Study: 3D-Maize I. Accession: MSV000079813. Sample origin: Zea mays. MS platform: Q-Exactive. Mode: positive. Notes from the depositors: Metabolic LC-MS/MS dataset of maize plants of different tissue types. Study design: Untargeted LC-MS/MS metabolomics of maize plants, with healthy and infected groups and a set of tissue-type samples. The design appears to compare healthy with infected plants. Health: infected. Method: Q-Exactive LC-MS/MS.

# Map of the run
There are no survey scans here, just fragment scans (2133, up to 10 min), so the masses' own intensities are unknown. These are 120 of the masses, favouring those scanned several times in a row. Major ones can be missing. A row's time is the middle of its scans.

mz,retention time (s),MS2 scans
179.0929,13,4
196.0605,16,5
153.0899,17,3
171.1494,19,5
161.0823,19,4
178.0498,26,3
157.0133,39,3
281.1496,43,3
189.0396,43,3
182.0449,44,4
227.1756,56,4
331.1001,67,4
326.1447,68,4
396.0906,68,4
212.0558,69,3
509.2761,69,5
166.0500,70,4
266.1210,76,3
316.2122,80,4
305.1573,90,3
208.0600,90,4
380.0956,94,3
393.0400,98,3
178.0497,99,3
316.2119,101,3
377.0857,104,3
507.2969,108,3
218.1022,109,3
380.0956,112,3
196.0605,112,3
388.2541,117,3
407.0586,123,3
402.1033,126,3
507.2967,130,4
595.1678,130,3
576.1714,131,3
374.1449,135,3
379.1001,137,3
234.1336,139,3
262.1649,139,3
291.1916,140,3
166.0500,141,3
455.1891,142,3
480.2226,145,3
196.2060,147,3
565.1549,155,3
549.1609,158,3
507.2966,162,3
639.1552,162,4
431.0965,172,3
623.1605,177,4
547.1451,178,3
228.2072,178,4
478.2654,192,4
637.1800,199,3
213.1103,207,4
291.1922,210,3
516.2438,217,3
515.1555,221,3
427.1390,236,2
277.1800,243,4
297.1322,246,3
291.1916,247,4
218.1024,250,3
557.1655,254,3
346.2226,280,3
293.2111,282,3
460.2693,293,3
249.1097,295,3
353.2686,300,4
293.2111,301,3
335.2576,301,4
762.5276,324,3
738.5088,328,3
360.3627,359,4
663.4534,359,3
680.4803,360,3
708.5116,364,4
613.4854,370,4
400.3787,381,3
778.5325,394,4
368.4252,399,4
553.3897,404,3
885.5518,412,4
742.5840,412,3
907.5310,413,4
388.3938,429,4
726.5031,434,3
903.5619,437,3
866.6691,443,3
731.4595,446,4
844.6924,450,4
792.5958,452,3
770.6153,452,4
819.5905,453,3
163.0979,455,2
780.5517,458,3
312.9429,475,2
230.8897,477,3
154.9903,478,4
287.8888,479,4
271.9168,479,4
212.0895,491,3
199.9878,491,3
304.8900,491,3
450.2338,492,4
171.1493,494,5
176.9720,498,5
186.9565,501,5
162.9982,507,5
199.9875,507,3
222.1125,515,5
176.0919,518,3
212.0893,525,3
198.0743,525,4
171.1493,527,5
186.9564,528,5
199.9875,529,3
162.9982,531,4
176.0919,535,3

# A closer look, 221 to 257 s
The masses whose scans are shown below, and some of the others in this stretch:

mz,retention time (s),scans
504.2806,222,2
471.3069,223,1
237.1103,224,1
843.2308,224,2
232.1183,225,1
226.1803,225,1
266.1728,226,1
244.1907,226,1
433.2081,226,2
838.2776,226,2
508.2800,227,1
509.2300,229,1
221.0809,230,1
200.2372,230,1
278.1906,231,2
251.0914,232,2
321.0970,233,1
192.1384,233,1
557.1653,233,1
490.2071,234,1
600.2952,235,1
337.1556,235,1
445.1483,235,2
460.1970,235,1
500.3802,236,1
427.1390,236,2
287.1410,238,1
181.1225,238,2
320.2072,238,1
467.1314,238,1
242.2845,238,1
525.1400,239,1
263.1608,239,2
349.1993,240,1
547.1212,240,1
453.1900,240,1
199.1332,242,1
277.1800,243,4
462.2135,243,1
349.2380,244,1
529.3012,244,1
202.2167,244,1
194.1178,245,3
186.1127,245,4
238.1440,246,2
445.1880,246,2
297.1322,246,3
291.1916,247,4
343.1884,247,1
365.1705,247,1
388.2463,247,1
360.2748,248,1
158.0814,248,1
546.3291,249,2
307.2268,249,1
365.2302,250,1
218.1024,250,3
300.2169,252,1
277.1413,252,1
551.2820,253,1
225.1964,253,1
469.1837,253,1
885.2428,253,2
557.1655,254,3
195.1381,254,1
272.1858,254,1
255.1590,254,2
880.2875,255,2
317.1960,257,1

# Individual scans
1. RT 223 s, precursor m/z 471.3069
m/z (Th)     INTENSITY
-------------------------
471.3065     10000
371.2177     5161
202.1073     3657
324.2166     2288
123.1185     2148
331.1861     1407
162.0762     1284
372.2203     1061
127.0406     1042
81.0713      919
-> C24H43N2O7+; most likely C24H42N2O7 as [M+H]+. No structure assigned. This scan alone may not settle the call.
Assigned peaks: 162.0762 = C6H12NO4+ | 202.1073 = C9H16NO4+ | 324.2166 = C18H30NO4+ | 331.1861 = C15H27N2O6+ | 371.2177 = C18H31N2O6+ | 471.3065 = C24H43N2O7+ (precursor)

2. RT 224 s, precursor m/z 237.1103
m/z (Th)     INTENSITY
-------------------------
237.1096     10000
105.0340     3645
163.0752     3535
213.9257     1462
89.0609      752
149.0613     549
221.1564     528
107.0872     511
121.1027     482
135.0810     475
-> C11H18NaO4+; most likely C11H18O4 as [M+Na]+. No structure assigned. Another ion of the same compound would help confirm this.
Assigned peaks: 89.0609 = C4H9O2+ | 105.0340 = C7H5O+ | 135.0810 = C9H11O+ | 163.0752 = C10H11O2+ | 237.1096 = C11H18NaO4+ (precursor)

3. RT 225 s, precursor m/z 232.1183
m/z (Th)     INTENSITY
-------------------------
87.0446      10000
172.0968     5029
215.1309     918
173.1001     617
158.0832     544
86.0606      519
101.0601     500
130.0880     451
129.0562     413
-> [M+H]+ of C10H17NO5; best candidate, uncertain: 2-[acetyl(2-acetyloxyethyl)amino]ethyl acetate, CC(=O)OCCN(CCOC(C)=O)C(C)=O. Another ion of the same compound would help confirm this.
Assigned peaks: 86.0606 = C4H8NO+ | 87.0446 = C4H7O2+ | 101.0601 = C5H9O2+ | 172.0968 = C8H14NO3+

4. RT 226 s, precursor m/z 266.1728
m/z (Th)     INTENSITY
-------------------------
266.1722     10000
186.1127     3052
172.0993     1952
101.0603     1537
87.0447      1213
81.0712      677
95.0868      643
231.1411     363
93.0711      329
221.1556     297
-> Tentatively N-Undecanoylglycine, CCCCCCCCCCC(=O)NCC(=O)O or a related isomer (C13H25NO3, [M+Na]+). Another ion of the same compound would help confirm this.
Assigned peaks: 87.0447 = C4H7O2+ | 101.0603 = C5H9O2+ | 186.1127 = C9H16NO3+ | 266.1722 = C13H25NNaO3+ (precursor)

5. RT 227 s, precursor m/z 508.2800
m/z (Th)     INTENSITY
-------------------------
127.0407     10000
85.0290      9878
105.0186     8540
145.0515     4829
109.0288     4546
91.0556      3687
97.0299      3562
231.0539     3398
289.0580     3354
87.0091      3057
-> Small ions: 109.0288 C6H5O2+, 105.0186 C3H5O4+, 85.0290 C4H5O2+.

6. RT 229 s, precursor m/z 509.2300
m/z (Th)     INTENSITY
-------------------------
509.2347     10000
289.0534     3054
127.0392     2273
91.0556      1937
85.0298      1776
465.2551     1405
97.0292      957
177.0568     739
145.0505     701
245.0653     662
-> Small ions: 127.0392 C6H7O3+, 97.0292 C5H5O2+.

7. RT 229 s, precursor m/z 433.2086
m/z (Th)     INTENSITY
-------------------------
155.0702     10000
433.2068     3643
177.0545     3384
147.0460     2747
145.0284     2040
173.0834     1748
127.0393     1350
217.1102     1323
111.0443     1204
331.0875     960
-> C20H33O10+; most likely C20H32O10 as [M+H]+. No structure assigned. This scan alone may not settle the call.
Possible structures for C20H32O10 [M+H]+ (probability): 0.40 1,4,7,14,17,20-hexaoxacyclohexacosane-8,13,21,26-tetrone, O=C1CCCCC(=O)OCCOCCOC(=O)CCCCC(=O)OCCOCCO1 | 0.60 none of these
Assigned peaks: 111.0443 = C6H7O2+ | 127.0393 = C6H7O3+ | 145.0284 = C9H5O2+ | 155.0702 = C8H11O3+ | 177.0545 = C10H9O3+ | 433.2068 = C20H33O10+ (precursor)

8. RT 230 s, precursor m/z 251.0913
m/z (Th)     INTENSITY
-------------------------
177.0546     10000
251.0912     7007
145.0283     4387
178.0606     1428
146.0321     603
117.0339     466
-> Composition C13H15O5+; not identified further. Class: Cinnamic acids and derivatives.
Possible structures (probability): 0.17 COc1cc(C=CC(=O)OCC2CO2)ccc1O as [M+H]+ | 0.16 1-feruloyl-glycerol, COc1cc(C=CC(=O)OCC(O)CO)ccc1O as [M+H-H2O]+ | 0.67 none of these
Assigned peaks: 117.0339 = C8H5O+ | 145.0283 = C9H5O2+ | 177.0546 = C10H9O3+ | 251.0912 = C13H15O5+ (precursor)

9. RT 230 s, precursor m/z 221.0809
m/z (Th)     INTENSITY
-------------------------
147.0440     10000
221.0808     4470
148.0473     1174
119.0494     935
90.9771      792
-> Composition C12H13O4+; not identified further.
Assigned peaks: 119.0494 = C8H7O+ | 147.0440 = C9H7O2+ | 221.0808 = C12H13O4+ (precursor)

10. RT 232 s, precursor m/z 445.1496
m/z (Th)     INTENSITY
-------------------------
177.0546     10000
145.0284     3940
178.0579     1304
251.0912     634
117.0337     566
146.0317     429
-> [M+H]+ of C23H24O9; best candidate, uncertain: Diferuloyl glycerol, COc1cc(C=CC(=O)OCC(O)COC(=O)C=Cc2ccc(O)c(OC)c2)ccc1O. Class: Cinnamic acids and derivatives.
Possible structures for C23H24O9 [M+H]+ (probability): 0.61 Diferuloyl glycerol, COc1cc(C=CC(=O)OCC(O)COC(=O)C=Cc2ccc(O)c(OC)c2)ccc1O | 0.26 1,2-diferuloyl-glycerol, COc1cc(C=CC(=O)OCC(CO)OC(=O)C=Cc2ccc(O)c(OC)c2)ccc1O | 0.13 none of these
Assigned peaks: 117.0337 = C8H5O+ | 145.0284 = C9H5O2+ | 177.0546 = C10H9O3+ | 251.0912 = C13H15O5+

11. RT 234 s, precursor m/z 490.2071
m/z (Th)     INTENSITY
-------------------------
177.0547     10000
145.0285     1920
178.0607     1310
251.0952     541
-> Composition C25H32NO9+; not identified further.
Assigned peaks: 145.0285 = C9H5O2+ | 177.0547 = C10H9O3+

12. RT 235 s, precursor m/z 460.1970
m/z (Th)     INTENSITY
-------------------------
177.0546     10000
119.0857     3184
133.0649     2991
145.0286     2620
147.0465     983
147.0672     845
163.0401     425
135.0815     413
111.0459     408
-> Tentative composition C24H30NO8+.
Assigned peaks: 119.0857 = C9H11+ | 133.0649 = C9H9O+ | 135.0815 = C9H11O+ | 145.0286 = C9H5O2+ | 163.0401 = C9H7O3+ | 177.0546 = C10H9O3+

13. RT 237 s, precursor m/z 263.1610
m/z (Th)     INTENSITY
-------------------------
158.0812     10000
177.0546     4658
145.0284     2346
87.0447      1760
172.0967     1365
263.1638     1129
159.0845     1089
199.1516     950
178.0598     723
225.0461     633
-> Tentative composition C11H23N2O5+. This scan alone may not settle the call.
Assigned peaks: 87.0447 = C4H7O2+ | 158.0812 = C7H12NO3+ | 172.0967 = C8H14NO3+ | 263.1638 = C11H23N2O5+ (precursor)

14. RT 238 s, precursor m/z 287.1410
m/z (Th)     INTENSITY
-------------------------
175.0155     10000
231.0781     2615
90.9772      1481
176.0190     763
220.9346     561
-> Tentative composition C14H24O4P+.
Possible structures for C14H23O4P [M+H]+ (probability): 0.38 dibutyl phenyl phosphate, CCCCOP(=O)(OCCCC)Oc1ccccc1 | 0.62 none of these
Assigned peaks: 175.0155 = C6H8O4P+ | 231.0781 = C10H16O4P+

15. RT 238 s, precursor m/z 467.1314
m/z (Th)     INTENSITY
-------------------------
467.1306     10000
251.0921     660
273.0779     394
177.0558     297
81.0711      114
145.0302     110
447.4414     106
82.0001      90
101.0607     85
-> Appears at about the same time as scan 10, and together they fit one molecule, C23H24O9, as [M+H]+ there and [M+Na]+ here. [M+Na]+ of C23H24O9; best candidate, uncertain: Diferuloyl glycerol, COc1cc(C=CC(=O)OCC(O)COC(=O)C=Cc2ccc(O)c(OC)c2)ccc1O. Class: Cinnamic acids and derivatives. Another ion of the same compound would help confirm this.
Assigned peaks: 101.0607 = C5H9O2+ | 177.0558 = C10H9O3+ | 251.0921 = C13H15O5+ | 467.1306 = C23H24NaO9+ (precursor)

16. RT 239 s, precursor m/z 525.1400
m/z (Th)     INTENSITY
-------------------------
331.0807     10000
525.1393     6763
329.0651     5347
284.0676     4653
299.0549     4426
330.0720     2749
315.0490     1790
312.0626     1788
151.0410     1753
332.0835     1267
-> C27H25O11+; most likely C27H24O11 as [M+H]+. No structure assigned.
Possible structures for C27H24O11 [M+H]+ (probability): 0.20 COc1cc(C(=O)C(CO)Oc2c(OC)cc(-c3cc(=O)c4c(O)cc(O)cc4o3)cc2OC)ccc1O (in silico) | 0.80 none of these
Assigned peaks: 284.0676 = C16H12O5+• | 299.0549 = C16H11O6+ | 312.0626 = C17H12O6+• | 329.0651 = C17H13O7+ | 331.0807 = C17H15O7+ | 525.1393 = C27H25O11+ (precursor)

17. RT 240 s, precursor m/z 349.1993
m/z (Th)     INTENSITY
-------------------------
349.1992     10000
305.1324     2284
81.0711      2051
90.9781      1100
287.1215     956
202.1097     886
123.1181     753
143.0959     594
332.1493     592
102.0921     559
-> Composition C18H30NaO5+; not identified further. Another ion of the same compound would help confirm this.

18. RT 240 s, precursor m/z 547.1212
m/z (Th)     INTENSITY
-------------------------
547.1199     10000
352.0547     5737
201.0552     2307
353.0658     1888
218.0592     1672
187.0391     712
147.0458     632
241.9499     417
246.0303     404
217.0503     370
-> Comes out with scan 16, and together they fit one molecule, C27H24O11, as [M+H]+ there and [M+Na]+ here. The ion is then C27H24NaO11+.
Assigned peaks: 187.0391 = C11H7O3+ | 201.0552 = C12H9O3+ | 217.0503 = C12H9O4+ | 352.0547 = C17H13NaO7+• | 353.0658 = C19H13O7+ | 547.1199 = C27H24NaO11+ (precursor)

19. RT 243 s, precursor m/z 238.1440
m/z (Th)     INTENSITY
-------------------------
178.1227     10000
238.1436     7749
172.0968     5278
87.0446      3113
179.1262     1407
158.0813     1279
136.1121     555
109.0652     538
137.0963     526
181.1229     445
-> C13H20NO3+; most likely C13H19NO3 as [M+H]+. No structure assigned.
Possible structures for C13H19NO3 [M+H]+ (probability): 0.11 CC(=O)OCCN1C2C=CC1C(C)C(=O)C2C | 0.89 none of these
Assigned peaks: 87.0446 = C4H7O2+ | 109.0652 = C7H9O+ | 136.1121 = C9H14N+ | 137.0963 = C9H13O+ | 158.0813 = C7H12NO3+ | 172.0968 = C8H14NO3+ | 178.1227 = C11H16NO+ | 181.1229 = C11H17O2+ | 238.1436 = C13H20NO3+ (precursor)

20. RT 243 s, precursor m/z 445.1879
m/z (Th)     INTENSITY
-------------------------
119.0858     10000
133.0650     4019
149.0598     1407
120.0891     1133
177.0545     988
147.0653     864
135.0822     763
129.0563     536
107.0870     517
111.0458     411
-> C24H29O8+; most likely C24H28O8 as [M+H]+. No structure assigned.
Assigned peaks: 119.0858 = C9H11+ | 133.0650 = C9H9O+ | 147.0653 = C6H11O4+ | 149.0598 = C9H9O2+ | 177.0545 = C10H9O3+

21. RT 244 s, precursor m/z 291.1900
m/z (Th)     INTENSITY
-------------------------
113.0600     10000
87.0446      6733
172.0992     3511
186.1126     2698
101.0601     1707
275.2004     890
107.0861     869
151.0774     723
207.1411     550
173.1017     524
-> Small ions: 113.0600 C6H9O2+, 107.0861 C8H11+, 101.0601 C5H9O2+, 87.0446 C4H7O2+.

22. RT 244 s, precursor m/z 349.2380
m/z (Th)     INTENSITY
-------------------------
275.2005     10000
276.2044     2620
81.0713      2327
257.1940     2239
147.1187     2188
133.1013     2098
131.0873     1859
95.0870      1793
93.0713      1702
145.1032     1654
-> Composition C21H33O4+; not identified further. This scan alone may not settle the call. Some main peaks are unassigned, so the spectrum may be mixed.

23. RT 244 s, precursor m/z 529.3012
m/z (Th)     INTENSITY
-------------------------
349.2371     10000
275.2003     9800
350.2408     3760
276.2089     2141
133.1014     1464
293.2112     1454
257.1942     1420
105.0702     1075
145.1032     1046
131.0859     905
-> Composition C27H45O10+; not identified further. Another ion of the same compound would help confirm this.
Assigned peaks: 105.0702 = C8H9+ | 131.0859 = C10H11+ | 133.1014 = C10H13+ | 275.2003 = C18H27O2+ | 276.2089 = C18H28O2+• | 293.2112 = C18H29O3+ | 349.2371 = C21H33O4+

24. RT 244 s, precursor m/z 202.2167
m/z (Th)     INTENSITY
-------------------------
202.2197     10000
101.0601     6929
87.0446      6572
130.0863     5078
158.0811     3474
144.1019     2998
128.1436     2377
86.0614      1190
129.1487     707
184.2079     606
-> Small ions: 128.1436 C8H18N+.

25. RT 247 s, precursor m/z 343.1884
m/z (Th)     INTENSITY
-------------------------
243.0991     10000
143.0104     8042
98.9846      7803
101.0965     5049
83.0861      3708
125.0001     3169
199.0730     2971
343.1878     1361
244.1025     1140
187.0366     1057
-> [M+H]+ of C14H31O7P; best candidate, uncertain: bis(2-butoxyethyl) 2-hydroxyethyl phosphate, CCCCOCCOP(=O)(OCCO)OCCOCCCC. Class: Organic phosphoric acids and derivatives.
Possible structures for C14H31O7P [M+H]+ (probability): 0.63 bis(2-butoxyethyl) 2-hydroxyethyl phosphate, CCCCOCCOP(=O)(OCCO)OCCOCCCC | 0.05 CCCCOCCOCCOP(=O)(O)OCCOCCCC (in silico) | 0.32 none of these
Assigned peaks: 83.0861 = C6H11+ | 98.9846 = H4O4P+ | 101.0965 = C6H13O+ | 125.0001 = C2H6O4P+ | 143.0104 = C2H8O5P+ | 187.0366 = C4H12O6P+ | 199.0730 = C6H16O5P+ | 243.0991 = C8H20O6P+ | 343.1878 = C14H32O7P+ (precursor)

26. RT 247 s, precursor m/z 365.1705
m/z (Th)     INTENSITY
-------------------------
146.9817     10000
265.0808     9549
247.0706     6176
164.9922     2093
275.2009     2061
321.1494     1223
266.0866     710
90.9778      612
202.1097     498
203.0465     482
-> Appears at about the same time as scan 25, and the two masses fit one molecule, C14H31O7P, as [M+H]+ there and [M+Na]+ here. From this scan alone: Tentative formulas, best first: C14H31NaO7P+ 0.45.

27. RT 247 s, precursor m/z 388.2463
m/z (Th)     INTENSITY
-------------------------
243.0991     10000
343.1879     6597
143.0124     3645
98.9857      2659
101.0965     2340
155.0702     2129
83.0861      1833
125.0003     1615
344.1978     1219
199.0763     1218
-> C16H39NO7P+; most likely C16H35O7P as [M+NH4]+. No structure assigned. Class: Organic phosphoric acids and derivatives.
Possible structures for C16H35O7P [M+NH4]+ (probability): 0.10 CCCCOCCOP(=O)(OCCOCC)OCCOCCCC (in silico) | 0.90 none of these
Assigned peaks: 83.0861 = C6H11+ | 101.0965 = C6H13O+ | 125.0003 = C2H6O4P+ | 155.0702 = C8H11O3+ | 243.0991 = C8H20O6P+ | 343.1879 = C14H32O7P+

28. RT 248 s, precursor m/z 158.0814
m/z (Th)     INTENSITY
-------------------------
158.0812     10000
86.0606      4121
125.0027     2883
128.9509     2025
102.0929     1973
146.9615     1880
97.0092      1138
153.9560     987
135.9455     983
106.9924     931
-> Composition C7H12NO3+; not identified further. Another ion of the same compound would help confirm this.

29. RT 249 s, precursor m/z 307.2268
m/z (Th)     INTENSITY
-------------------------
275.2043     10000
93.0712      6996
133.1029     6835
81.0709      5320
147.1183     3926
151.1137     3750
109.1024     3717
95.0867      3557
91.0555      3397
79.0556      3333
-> Not annotated.

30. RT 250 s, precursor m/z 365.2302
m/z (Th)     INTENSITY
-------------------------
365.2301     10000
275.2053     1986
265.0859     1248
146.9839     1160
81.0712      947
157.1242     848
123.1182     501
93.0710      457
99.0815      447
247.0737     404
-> No confident match or formula.

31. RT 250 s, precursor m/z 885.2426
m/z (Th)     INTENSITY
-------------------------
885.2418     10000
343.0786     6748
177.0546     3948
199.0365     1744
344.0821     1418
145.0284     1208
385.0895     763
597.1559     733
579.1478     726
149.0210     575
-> [M+Na]+ of C40H46O21: COc1cc(C=CC(=O)OCC2OC(COC(C)=O)(OC3OC(COC(C)=O)C(OC(C)=O)C(O)C3OC(C)=O)C(OC(=O)C=Cc3ccc(O)c(OC)c3)C2O)ccc1O, or an isomer much like it. Class: Carboxylic acids and derivatives.
Possible structures for C40H46O21 [M+Na]+ (probability): 0.17 COc1cc(C=CC(=O)OCC2OC(COC(C)=O)(OC3OC(COC(C)=O)C(OC(C)=O)C(O)C3OC(C)=O)C(OC(=O)C=Cc3ccc(O)c(OC)c3)C2O)ccc1O | 0.10 COc1cc(C=CC(=O)OCC2OC(COC(C)=O)(OC3OC(COC(C)=O)C(O)C(OC(C)=O)C3OC(C)=O)C(OC(=O)C=Cc3ccc(O)c(OC)c3)C2O)ccc1O | 0.06 COc1cc(C=CC(=O)OCC2OC(COC(C)=O)(OC3OC(COC(C)=O)C(OC(C)=O)C(OC(C)=O)C3O)C(OC(=O)C=Cc3ccc(O)c(OC)c3)C2O)ccc1O | 0.04 COc1cc(C=CC(=O)OCC2OC(CO)(OC3OC(COC(C)=O)C(OC(C)=O)C(O)C3OC(C)=O)C(OC(=O)C=Cc3ccc(OC(C)=O)c(OC)c3)C2O)ccc1O (in silico) | 0.63 none of these
Assigned peaks: 145.0284 = C9H5O2+ | 149.0210 = C6H6NaO3+ | 177.0546 = C10H9O3+ | 199.0365 = C10H8NaO3+ | 343.0786 = C16H16NaO7+ | 385.0895 = C18H18NaO8+ | 579.1478 = C28H28NaO12+ | 885.2418 = C40H46NaO21+ (precursor)

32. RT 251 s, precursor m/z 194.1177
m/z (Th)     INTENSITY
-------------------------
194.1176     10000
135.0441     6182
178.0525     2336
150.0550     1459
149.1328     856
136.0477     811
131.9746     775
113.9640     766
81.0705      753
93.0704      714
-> C11H16NO2+; most likely C11H15NO2 as [M+H]+. No structure assigned.
Assigned peaks: 81.0705 = C6H9+ | 93.0704 = C7H9+ | 135.0441 = C8H7O2+ | 150.0550 = C8H8NO2+ | 194.1176 = C11H16NO2+ (precursor)

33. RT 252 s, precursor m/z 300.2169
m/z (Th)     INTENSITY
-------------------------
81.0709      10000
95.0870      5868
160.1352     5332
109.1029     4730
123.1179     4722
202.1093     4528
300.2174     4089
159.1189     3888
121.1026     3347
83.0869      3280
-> Tentative composition C16H30NO4+.

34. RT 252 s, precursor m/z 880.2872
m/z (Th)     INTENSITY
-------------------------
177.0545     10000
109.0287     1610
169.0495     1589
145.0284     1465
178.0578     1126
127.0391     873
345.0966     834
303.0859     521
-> Appears at about the same time as scan 31, and the two masses fit one molecule, C40H46O21, as [M+Na]+ there and [M+NH4]+ here. Without that clue: Tentatively COc1cc(C=CC(=O)OCC2OC(COC(C)=O)(OC3OC(COC(C)=O)C(O)C(OC(C)=O)C3OC(C)=O)C(OC(=O)C=Cc3ccc(O)c(OC)c3)C2O)ccc1O or a related isomer (C40H46O21, [M+NH4]+). Class: Carboxylic acids and derivatives.
Assigned peaks: 109.0287 = C6H5O2+ | 127.0391 = C6H7O3+ | 145.0284 = C9H5O2+ | 169.0495 = C8H9O4+ | 177.0545 = C10H9O3+ | 303.0859 = C16H15O6+ | 345.0966 = C18H17O7+

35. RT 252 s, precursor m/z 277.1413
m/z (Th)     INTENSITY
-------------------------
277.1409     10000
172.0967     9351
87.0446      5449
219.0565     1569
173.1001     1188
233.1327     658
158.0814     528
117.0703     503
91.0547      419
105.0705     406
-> Tentative composition C14H22NaO4+. Another ion of the same compound would help confirm this.

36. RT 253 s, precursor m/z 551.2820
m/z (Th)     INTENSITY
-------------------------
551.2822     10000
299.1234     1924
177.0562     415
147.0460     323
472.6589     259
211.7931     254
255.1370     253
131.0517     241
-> Tentative composition C27H44NaO10+. This scan alone may not settle the call.

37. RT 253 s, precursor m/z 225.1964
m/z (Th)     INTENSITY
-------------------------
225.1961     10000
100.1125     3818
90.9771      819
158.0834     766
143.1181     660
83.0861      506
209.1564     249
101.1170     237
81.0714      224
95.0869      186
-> [M+H]+ of C13H24N2O; probably Dicyclohexylurea, O=C(NC1CCCCC1)NC1CCCCC1 or a near isomer.
Possible structures for C13H24N2O [M+H]+ (probability): 0.49 Dicyclohexylurea, O=C(NC1CCCCC1)NC1CCCCC1 | 0.51 none of these
Assigned peaks: 83.0861 = C6H11+ | 100.1125 = C6H14N+ | 143.1181 = C7H15N2O+ | 225.1961 = C13H25N2O+ (precursor)

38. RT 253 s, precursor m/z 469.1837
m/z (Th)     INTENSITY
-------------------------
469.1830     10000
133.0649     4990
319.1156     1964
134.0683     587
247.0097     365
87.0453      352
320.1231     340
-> Tentative composition C24H30NaO8+. This scan alone may not settle the call.
Assigned peaks: 133.0649 = C9H9O+ | 319.1156 = C15H20NaO6+ | 469.1830 = C24H30NaO8+ (precursor)

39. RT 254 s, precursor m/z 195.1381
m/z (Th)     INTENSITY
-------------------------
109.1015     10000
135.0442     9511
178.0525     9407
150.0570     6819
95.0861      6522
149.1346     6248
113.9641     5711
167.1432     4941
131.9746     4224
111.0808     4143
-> C12H19O2+; most likely C12H18O2 as [M+H]+. No structure assigned.

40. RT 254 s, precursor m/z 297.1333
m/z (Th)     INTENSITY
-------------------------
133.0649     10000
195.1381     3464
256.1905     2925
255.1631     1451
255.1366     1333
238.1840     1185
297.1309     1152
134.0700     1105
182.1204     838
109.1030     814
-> Composition C15H21O6+; not identified further. This scan alone may not settle the call.
Assigned peaks: 133.0649 = C9H9O+ | 195.1381 = C12H19O2+ | 297.1309 = C15H21O6+ (precursor)

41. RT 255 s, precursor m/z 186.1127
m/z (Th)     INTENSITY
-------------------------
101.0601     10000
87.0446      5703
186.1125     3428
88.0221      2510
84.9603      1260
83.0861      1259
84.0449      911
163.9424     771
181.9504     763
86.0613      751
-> Tentative composition C9H16NO3+.
Assigned peaks: 83.0861 = C6H11+ | 84.0449 = C4H6NO+ | 87.0446 = C4H7O2+ | 101.0601 = C5H9O2+ | 186.1125 = C9H16NO3+ (precursor)

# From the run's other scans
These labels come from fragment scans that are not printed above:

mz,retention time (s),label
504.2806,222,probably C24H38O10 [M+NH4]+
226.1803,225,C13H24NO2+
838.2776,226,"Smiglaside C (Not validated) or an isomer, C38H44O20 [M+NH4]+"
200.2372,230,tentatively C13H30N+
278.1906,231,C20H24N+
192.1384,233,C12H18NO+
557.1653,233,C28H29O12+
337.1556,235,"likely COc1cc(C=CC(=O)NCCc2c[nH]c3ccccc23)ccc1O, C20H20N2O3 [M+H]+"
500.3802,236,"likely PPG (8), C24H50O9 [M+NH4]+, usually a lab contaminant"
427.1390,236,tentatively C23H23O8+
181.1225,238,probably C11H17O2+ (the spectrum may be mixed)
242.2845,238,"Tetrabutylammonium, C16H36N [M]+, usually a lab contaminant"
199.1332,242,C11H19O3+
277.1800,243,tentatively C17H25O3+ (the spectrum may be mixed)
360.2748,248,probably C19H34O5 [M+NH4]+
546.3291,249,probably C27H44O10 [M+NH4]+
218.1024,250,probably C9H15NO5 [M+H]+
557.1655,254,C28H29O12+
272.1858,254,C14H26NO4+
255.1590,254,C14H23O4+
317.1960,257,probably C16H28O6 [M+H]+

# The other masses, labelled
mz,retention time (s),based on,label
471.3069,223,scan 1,probably C24H42N2O7 [M+H]+
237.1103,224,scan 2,probably C11H18O4 [M+Na]+
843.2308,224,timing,probably [M+Na]+ of the molecule that gives 838.2776 (Smiglaside C (Not validated) or an isomer)
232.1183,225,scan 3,"tentatively 2-[acetyl(2-acetyloxyethyl)amino]ethyl acetate, C10H17NO5 [M+H]+, usually a lab contaminant"
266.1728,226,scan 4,"tentatively N-Undecanoylglycine or an isomer, C13H25NO3 [M+Na]+"
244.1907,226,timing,probably [M+H]+ of the molecule that gives 266.1728 (tentatively N-Undecanoylglycine or an isomer)
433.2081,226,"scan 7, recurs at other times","probably C20H32O10 [M+H]+ (perhaps background, or a peak's tail)"
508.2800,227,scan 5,unlabelled
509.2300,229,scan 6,unlabelled
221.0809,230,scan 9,C12H13O4+
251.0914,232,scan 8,C13H15O5+
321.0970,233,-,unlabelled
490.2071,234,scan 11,C25H32NO9+
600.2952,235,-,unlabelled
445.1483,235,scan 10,"tentatively Diferuloyl glycerol, C23H24O9 [M+H]+"
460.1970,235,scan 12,tentatively C24H30NO8+
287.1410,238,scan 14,tentatively C14H24O4P+
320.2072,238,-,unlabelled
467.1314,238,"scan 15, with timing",probably [M+Na]+ of the molecule that gives 445.1483 (tentatively Diferuloyl glycerol)
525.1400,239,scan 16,probably C27H24O11 [M+H]+
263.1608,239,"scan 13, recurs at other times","tentatively C11H23N2O5+ (perhaps background, or a peak's tail)"
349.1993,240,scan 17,probably C18H30NaO5+
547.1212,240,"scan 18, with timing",probably [M+Na]+ of the molecule that gives 525.1400 (C27H24O11)
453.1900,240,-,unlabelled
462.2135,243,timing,probably [M+NH4]+ of the molecule that gives 445.1880 (C24H28O8)
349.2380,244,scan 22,probably C21H33O4+ (the spectrum may be mixed)
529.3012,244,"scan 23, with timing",probably [M+H]+ of the molecule that gives 546.3291 (C27H44O10)
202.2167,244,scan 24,unlabelled
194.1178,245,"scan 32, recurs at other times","probably C11H15NO2 [M+H]+ (perhaps background, or a peak's tail)"
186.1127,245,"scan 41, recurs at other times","tentatively C9H16NO3+ (perhaps background, or a peak's tail)"
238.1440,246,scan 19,probably C13H19NO3 [M+H]+
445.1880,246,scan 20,probably C24H28O8 [M+H]+
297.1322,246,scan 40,probably C15H21O6+
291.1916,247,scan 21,unlabelled
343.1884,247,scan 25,"tentatively bis(2-butoxyethyl) 2-hydroxyethyl phosphate, C14H31O7P [M+H]+, usually a lab contaminant"
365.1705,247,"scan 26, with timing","probably [M+Na]+ of the molecule that gives 343.1884 (tentatively bis(2-butoxyethyl) 2-hydroxyethyl phosphate), usually a lab contaminant"
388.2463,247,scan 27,probably C16H35O7P [M+NH4]+
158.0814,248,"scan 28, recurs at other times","probably C7H12NO3+ (perhaps background, or a peak's tail)"
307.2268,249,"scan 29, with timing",probably [M+H-2H2O]+ of the molecule that gives 360.2748 (C19H34O5)
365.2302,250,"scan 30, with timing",probably [M+Na]+ of the molecule that gives 360.2748 (C19H34O5)
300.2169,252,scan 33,tentatively C16H30NO4+
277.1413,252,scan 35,tentatively C14H22NaO4+
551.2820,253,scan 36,tentatively C27H44NaO10+
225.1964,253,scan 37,"likely Dicyclohexylurea or an isomer, C13H24N2O [M+H]+, usually a lab contaminant"
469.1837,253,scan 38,tentatively C24H30NaO8+
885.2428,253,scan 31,"COc1cc(C=CC(=O)OCC2OC(COC(C)=O)(OC3OC(COC(C)=O)C(OC(C)=O)C(O)C3OC(C)=O)C(OC(=O)C=Cc3ccc(O)c(OC)c3)C2O)ccc1O or an isomer, C40H46O21 [M+Na]+"
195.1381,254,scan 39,probably C12H18O2 [M+H]+
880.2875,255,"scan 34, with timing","tentatively COc1cc(C=CC(=O)OCC2OC(COC(C)=O)(OC3OC(COC(C)=O)C(O)C(OC(C)=O)C3OC(C)=O)C(OC(=O)C=Cc3ccc(O)c(OC)c3)C2O)ccc1O or an isomer, C40H46O21 [M+NH4]+, though it may just be [M+NH4]+ of the molecule that gives 885.2428 (C40H46O21)"

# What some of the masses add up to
- At 226 s, 2 masses probably come from one molecule, tentatively N-Undecanoylglycine or an isomer (C13H25NO3): 266.1728 [M+Na]+ and 244.1907 [M+H]+.
- At 226 s, 2 masses probably come from one molecule, Smiglaside C (Not validated) or an isomer (C38H44O20): 838.2776 [M+NH4]+ and 843.2308 [M+Na]+.
- At 235 s, 2 masses probably come from one molecule, tentatively Diferuloyl glycerol (C23H24O9): 445.1483 [M+H]+ and 467.1314 [M+Na]+.
- At 239 s, 2 masses probably come from one molecule, C27H24O11: 525.1400 [M+H]+ and 547.1212 [M+Na]+.
- At 246 s, 2 masses probably come from one molecule, C24H28O8: 445.1880 [M+H]+ and 462.2135 [M+NH4]+.
- At 247 s, 2 masses probably come from one molecule, tentatively bis(2-butoxyethyl) 2-hydroxyethyl phosphate (C14H31O7P), usually a lab contaminant: 343.1884 [M+H]+ and 365.1705 [M+Na]+.
- At 248 s, 3 masses probably come from one molecule, C19H34O5: 360.2748 [M+NH4]+, 365.2302 [M+Na]+ and 307.2268 [M+H-2H2O]+.
- At 249 s, 2 masses probably come from one molecule, C27H44O10: 546.3291 [M+NH4]+ and 529.3012 [M+H]+.